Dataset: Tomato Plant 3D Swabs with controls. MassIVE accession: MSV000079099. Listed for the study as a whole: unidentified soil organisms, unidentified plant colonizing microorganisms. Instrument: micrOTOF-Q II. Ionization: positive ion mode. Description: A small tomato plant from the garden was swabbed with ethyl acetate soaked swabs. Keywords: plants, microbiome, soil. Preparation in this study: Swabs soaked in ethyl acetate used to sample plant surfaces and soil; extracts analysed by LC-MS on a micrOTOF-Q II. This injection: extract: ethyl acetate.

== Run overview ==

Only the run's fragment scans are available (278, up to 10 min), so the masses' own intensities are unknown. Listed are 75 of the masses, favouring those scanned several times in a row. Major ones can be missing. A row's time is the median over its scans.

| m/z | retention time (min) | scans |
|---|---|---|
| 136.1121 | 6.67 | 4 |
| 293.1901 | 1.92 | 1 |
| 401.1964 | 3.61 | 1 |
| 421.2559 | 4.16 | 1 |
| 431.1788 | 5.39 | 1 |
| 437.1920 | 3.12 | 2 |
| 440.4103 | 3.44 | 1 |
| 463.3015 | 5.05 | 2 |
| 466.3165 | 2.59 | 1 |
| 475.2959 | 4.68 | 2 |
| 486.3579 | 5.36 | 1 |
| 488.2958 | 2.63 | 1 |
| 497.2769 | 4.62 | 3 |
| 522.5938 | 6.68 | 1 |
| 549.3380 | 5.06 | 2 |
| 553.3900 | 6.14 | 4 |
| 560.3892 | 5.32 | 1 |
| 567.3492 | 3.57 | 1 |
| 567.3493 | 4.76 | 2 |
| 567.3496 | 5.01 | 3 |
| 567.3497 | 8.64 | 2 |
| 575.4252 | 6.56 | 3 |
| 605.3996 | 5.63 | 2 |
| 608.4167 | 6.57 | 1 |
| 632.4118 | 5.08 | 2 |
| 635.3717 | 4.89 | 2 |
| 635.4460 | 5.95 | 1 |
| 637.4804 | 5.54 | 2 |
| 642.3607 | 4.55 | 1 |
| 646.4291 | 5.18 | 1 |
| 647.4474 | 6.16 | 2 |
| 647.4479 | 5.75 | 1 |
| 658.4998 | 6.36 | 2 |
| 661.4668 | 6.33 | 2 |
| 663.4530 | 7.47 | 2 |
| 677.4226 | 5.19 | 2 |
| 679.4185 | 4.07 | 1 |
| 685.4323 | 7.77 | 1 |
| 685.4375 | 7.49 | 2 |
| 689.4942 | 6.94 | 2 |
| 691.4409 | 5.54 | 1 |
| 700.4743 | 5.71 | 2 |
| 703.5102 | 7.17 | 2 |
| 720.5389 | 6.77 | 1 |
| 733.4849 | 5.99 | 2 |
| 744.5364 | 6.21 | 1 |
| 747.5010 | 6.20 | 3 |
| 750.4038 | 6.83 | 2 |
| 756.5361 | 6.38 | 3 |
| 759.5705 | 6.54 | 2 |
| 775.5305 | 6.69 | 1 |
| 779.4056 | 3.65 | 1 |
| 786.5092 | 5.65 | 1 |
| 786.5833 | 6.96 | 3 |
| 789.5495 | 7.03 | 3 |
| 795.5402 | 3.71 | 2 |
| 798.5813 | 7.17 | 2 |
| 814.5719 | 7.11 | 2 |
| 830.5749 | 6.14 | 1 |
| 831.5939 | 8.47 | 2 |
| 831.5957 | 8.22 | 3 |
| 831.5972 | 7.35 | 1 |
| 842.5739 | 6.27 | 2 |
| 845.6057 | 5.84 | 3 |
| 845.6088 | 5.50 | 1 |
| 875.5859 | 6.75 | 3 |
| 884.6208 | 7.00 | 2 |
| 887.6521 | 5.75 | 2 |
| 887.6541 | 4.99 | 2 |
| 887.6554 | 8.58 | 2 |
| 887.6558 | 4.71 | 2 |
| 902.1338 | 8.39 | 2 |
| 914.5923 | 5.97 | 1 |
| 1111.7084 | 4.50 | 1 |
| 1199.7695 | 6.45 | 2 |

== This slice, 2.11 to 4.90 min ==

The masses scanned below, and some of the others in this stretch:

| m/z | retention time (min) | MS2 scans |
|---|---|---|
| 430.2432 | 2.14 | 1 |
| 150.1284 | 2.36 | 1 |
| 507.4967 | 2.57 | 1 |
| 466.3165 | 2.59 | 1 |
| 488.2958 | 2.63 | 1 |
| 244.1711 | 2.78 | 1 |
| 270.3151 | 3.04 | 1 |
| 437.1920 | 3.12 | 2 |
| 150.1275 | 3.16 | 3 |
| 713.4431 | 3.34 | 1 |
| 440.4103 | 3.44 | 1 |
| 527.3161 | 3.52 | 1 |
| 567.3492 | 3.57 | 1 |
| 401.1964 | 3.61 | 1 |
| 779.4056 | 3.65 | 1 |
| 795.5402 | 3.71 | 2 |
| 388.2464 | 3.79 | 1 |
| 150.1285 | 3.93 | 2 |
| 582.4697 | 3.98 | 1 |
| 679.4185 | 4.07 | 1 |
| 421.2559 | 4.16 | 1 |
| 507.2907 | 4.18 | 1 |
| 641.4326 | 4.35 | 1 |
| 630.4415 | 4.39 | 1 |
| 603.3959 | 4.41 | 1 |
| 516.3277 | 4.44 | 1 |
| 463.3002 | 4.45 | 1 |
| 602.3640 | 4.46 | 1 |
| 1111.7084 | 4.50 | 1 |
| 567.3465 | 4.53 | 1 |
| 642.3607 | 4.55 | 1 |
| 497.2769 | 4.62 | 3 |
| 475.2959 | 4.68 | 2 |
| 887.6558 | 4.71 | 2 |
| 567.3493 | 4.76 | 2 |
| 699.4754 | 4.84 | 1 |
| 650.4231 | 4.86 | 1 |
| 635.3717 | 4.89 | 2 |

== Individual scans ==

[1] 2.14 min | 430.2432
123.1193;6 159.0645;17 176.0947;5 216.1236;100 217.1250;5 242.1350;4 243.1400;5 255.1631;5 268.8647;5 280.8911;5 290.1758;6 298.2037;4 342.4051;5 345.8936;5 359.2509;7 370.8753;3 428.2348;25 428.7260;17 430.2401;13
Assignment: [M+H]+ of C21H35NO8, probably COC(=O)CCC(=O)OCCN1C(C)(C)CC(OC(=O)CCC(=O)OC)CC1(C)C. A better scan would help confirm this.
Assigned peaks: 123.1193 C9H15+ | 159.0645 C7H11O4+ from *CCOC(=O)CCC(=O)OC | 216.1236 C10H18NO4+ | 255.1631 C14H23O4+ | 298.2037 C16H28NO4+
Structure candidates for C21H35NO8 [M+H]+, most likely first: COC(=O)CCC(=O)OCCN1C(C)(C)CC(OC(=O)CCC(=O)OC)CC1(C)C, p=73% | none of these, p=27%

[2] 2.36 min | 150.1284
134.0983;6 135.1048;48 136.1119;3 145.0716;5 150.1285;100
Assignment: Ion formula probably C10H16N+.
Assigned peaks: 134.0983 C9H12N+ loss of CH4 | 136.1119 C9H14N+ loss of CH2 | 150.1285 precursor

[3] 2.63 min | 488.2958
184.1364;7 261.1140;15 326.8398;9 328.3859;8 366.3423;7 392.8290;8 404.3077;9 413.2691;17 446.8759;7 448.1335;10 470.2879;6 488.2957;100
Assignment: Composition C26H43NNaO6+; not identified further. This ion alone may not settle the call.

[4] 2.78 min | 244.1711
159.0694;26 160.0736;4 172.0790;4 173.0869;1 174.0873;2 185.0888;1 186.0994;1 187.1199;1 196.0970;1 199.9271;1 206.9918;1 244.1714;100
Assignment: Ion formula probably C16H22NO+. A better scan would help confirm this.

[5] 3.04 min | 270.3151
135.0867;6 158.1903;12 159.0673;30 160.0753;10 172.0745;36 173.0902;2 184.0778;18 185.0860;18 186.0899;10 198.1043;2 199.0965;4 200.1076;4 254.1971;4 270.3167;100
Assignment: Composition C18H40N+; not identified further. A better scan would help confirm this.

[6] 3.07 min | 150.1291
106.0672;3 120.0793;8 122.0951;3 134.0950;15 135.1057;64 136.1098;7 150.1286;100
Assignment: Ion formula probably C10H16N+.
Assigned peaks: 106.0672 C7H8N+ loss of C3H8 | 122.0951 C8H12N+ loss of C2H4 | 150.1286 precursor

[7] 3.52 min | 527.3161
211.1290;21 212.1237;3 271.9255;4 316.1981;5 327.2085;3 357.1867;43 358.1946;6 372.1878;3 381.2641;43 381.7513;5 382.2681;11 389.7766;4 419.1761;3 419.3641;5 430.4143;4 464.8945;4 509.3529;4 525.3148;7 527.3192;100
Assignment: [M+Na]+ of C26H48O9; probably Rha-C10-C10, CCCCCCCC(CC(=O)O)OC(=O)CC(CCCCCCC)OC1OC(C)C(O)C(O)C1O or a near isomer. Class: Fatty Acyls.
Assigned peaks: 211.1290 C10H20NaO3+ | 357.1867 C16H30NaO7+ | 381.2641 C20H38NaO5+

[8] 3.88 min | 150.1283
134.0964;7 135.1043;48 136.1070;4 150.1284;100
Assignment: Ion formula probably C10H16N+.
Assigned peaks: 134.0964 C9H12N+ loss of CH4 | 150.1284 precursor

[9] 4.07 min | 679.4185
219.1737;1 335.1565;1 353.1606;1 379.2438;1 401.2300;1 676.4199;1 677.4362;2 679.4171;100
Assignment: Ion formula probably C39H60NaO8+.

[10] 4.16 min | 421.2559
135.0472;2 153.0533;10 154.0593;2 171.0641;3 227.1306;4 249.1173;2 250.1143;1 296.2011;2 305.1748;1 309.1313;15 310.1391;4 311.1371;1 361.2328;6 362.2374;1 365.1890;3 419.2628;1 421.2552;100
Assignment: Ion formula probably C22H38NaO6+. A better scan would help confirm this.
Assigned peaks: 153.0533 C6H10NaO3+ | 227.1306 C12H19O4+ | 305.1748 C16H26NaO4+ | 309.1313 C14H22NaO6+ | 361.2328 C20H34NaO4+ loss of C2H4O2 | 421.2552 precursor

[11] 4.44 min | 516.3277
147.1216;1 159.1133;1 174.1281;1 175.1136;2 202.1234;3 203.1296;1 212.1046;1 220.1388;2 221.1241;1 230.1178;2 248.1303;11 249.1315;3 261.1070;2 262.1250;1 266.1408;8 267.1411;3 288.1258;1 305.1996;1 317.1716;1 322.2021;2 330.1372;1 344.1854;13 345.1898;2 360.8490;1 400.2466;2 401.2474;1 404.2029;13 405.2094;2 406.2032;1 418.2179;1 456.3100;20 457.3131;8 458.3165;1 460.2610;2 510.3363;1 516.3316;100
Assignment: Ion C28H47NNaO6+, likely [M+Na]+ of C28H47NO6; structure open.
Assigned peaks: 175.1136 C12H15O+ | 248.1303 C14H18NO3+ | 266.1408 C14H20NO4+ | 267.1411 C18H19O2+ | 317.1716 C17H26NaO4+ | 344.1854 C18H27NNaO4+ | 400.2466 C22H35NNaO4+ | 404.2029 C20H31NNaO6+ | 456.3100 C26H43NNaO4+ loss of C2H4O2 | 516.3316 precursor

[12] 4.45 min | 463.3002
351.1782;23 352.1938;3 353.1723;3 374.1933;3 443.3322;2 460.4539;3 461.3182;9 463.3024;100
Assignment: Ion formula probably C25H44NaO6+. A better scan would help confirm this.

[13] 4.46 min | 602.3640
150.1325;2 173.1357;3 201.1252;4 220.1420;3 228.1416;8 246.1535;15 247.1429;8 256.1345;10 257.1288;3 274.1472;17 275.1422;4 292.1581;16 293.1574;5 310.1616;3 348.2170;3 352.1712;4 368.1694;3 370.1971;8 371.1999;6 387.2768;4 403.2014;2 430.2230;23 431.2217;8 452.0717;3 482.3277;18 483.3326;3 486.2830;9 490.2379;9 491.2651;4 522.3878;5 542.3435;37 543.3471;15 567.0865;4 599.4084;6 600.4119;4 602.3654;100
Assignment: Ion formula probably C32H53NNaO8+.
Assigned peaks: 201.1252 C12H18NaO+ | 228.1416 C15H18NO+ | 274.1472 C16H20NO3+ | 292.1581 C16H22NO4+ | 352.1712 C16H27NNaO6+ | 430.2230 C22H33NNaO6+ | 486.2830 C26H41NNaO6+ | 490.2379 C24H37NNaO8+ | 542.3435 C30H49NNaO6+ loss of C2H4O2 | 602.3654 precursor

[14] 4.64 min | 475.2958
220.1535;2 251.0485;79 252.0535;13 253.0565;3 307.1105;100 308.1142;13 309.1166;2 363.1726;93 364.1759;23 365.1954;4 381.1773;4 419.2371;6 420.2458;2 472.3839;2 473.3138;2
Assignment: Tentatively bis(2,4-ditert-butylphenyl) hydrogen phosphate, CC(C)(C)c1ccc(OP(=O)(O)Oc2ccc(C(C)(C)C)cc2C(C)(C)C)c(C(C)(C)C)c1 (C28H43O4P, [M+H]+).
Assigned peaks: 307.1105 C16H20O4P+ | 363.1726 C20H28O4P+ | 419.2371 C24H36O4P+ loss of C4H8
Structure candidates for C28H43O4P [M+H]+, most likely first: bis(2,4-ditert-butylphenyl) hydrogen phosphate, CC(C)(C)c1ccc(OP(=O)(O)Oc2ccc(C(C)(C)C)cc2C(C)(C)C)c(C(C)(C)C)c1, p=57% | none of these, p=43%

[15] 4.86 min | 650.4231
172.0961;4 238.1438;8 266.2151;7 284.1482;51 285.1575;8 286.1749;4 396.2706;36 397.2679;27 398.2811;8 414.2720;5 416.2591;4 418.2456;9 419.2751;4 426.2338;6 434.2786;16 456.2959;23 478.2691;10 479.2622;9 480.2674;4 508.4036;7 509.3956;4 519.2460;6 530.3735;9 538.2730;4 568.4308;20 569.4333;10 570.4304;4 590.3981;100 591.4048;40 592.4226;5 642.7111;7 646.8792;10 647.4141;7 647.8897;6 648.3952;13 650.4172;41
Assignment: Ion formula probably C34H61NNaO9+. A better scan would help confirm this.

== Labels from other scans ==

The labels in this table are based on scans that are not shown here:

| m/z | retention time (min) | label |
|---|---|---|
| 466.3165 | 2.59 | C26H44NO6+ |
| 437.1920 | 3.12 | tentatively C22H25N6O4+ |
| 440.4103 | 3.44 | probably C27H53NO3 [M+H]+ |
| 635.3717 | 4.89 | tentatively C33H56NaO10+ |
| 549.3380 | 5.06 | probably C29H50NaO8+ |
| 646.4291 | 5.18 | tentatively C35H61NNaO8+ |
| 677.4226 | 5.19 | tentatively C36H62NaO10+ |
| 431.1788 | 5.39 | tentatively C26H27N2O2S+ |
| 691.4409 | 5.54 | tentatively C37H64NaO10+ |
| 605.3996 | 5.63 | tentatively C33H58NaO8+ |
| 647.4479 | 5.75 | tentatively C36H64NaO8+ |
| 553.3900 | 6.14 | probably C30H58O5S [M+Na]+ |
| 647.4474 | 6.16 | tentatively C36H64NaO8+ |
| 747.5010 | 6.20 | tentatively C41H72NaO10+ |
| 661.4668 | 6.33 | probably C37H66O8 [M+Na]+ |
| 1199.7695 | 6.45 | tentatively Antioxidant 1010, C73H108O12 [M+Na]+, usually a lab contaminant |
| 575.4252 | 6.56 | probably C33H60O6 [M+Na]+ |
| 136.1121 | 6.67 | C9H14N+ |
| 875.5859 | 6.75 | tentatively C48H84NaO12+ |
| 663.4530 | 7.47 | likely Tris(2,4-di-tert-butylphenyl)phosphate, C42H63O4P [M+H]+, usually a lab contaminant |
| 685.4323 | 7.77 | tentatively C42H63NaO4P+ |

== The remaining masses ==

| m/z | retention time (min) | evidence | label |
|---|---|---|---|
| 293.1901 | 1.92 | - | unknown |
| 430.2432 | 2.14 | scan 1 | likely COC(=O)CCC(=O)OCCN1C(C)(C)CC(OC(=O)CCC(=O)OC)CC1(C)C, C21H35NO8 [M+H]+, usually a lab contaminant |
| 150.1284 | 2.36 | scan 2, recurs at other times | tentatively C10H16N+ (perhaps background, or a peak's tail) |
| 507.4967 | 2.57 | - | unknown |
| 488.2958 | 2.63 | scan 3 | probably C26H43NNaO6+ |
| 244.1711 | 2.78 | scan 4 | tentatively C16H22NO+ |
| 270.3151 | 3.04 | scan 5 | probably C18H40N+ |
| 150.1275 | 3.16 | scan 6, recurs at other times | tentatively C10H16N+ (perhaps background, or a peak's tail) |
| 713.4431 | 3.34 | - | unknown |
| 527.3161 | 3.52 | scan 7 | likely Rha-C10-C10 or an isomer, C26H48O9 [M+Na]+ |
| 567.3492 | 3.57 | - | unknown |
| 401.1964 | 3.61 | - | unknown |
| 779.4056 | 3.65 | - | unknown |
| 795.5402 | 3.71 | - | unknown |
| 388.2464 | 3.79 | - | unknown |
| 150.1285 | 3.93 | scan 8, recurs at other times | tentatively C10H16N+ (perhaps background, or a peak's tail) |
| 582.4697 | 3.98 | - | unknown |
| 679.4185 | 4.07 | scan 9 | tentatively C39H60NaO8+ |
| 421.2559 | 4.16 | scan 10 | tentatively C22H38NaO6+ |
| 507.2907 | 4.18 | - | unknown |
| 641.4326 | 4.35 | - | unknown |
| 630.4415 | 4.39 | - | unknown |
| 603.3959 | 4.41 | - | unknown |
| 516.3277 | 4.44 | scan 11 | probably C28H47NO6 [M+Na]+ |
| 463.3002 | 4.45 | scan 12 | tentatively C25H44NaO6+ |
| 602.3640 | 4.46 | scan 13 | tentatively C32H53NNaO8+ |
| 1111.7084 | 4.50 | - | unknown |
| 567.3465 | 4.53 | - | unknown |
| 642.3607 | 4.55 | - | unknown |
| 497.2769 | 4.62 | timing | probably [M+Na]+ of the molecule that gives 475.2959 (C28H43O4P), usually a lab contaminant |
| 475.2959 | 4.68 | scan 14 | tentatively bis(2,4-ditert-butylphenyl) hydrogen phosphate, C28H43O4P [M+H]+, usually a lab contaminant |
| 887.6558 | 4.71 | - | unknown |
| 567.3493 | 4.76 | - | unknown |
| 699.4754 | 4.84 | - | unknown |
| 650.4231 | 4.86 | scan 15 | tentatively C34H61NNaO9+ |
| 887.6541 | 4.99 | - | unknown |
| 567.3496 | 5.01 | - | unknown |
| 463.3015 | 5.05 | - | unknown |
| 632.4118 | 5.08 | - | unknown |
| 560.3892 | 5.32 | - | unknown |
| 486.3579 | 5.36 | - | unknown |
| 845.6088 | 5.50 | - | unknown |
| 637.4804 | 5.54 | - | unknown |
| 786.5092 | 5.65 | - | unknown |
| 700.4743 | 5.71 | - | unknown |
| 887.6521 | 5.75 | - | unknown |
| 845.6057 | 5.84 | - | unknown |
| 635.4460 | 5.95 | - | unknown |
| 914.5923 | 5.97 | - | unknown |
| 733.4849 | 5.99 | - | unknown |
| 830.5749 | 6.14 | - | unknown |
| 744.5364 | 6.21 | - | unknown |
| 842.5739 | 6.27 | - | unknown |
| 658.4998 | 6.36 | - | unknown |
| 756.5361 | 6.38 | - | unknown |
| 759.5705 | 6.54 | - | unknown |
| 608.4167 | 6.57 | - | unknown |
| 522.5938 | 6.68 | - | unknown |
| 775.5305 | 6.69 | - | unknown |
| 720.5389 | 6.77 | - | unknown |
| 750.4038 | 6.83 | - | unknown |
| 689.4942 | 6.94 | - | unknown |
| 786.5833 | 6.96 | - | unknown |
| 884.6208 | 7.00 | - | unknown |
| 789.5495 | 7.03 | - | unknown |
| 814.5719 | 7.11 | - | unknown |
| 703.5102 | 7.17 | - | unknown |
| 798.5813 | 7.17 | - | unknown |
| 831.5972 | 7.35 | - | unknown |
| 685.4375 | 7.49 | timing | probably [M+Na]+ of the molecule that gives 663.4530 (likely Tris(2,4-di-tert-butylphenyl)phosphate), usually a lab contaminant |
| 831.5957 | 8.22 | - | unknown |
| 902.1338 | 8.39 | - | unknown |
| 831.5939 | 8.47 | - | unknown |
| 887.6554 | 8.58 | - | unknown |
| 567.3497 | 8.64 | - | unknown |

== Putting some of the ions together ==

- At 4.68 min, 2 masses probably come from one molecule, tentatively bis(2,4-ditert-butylphenyl) hydrogen phosphate (C28H43O4P), usually a lab contaminant: 475.2959 [M+H]+ and 497.2769 [M+Na]+.
- At 7.47 min, 2 masses probably come from one molecule, likely Tris(2,4-di-tert-butylphenyl)phosphate (C42H63O4P), usually a lab contaminant: 663.4530 [M+H]+ and 685.4375 [M+Na]+.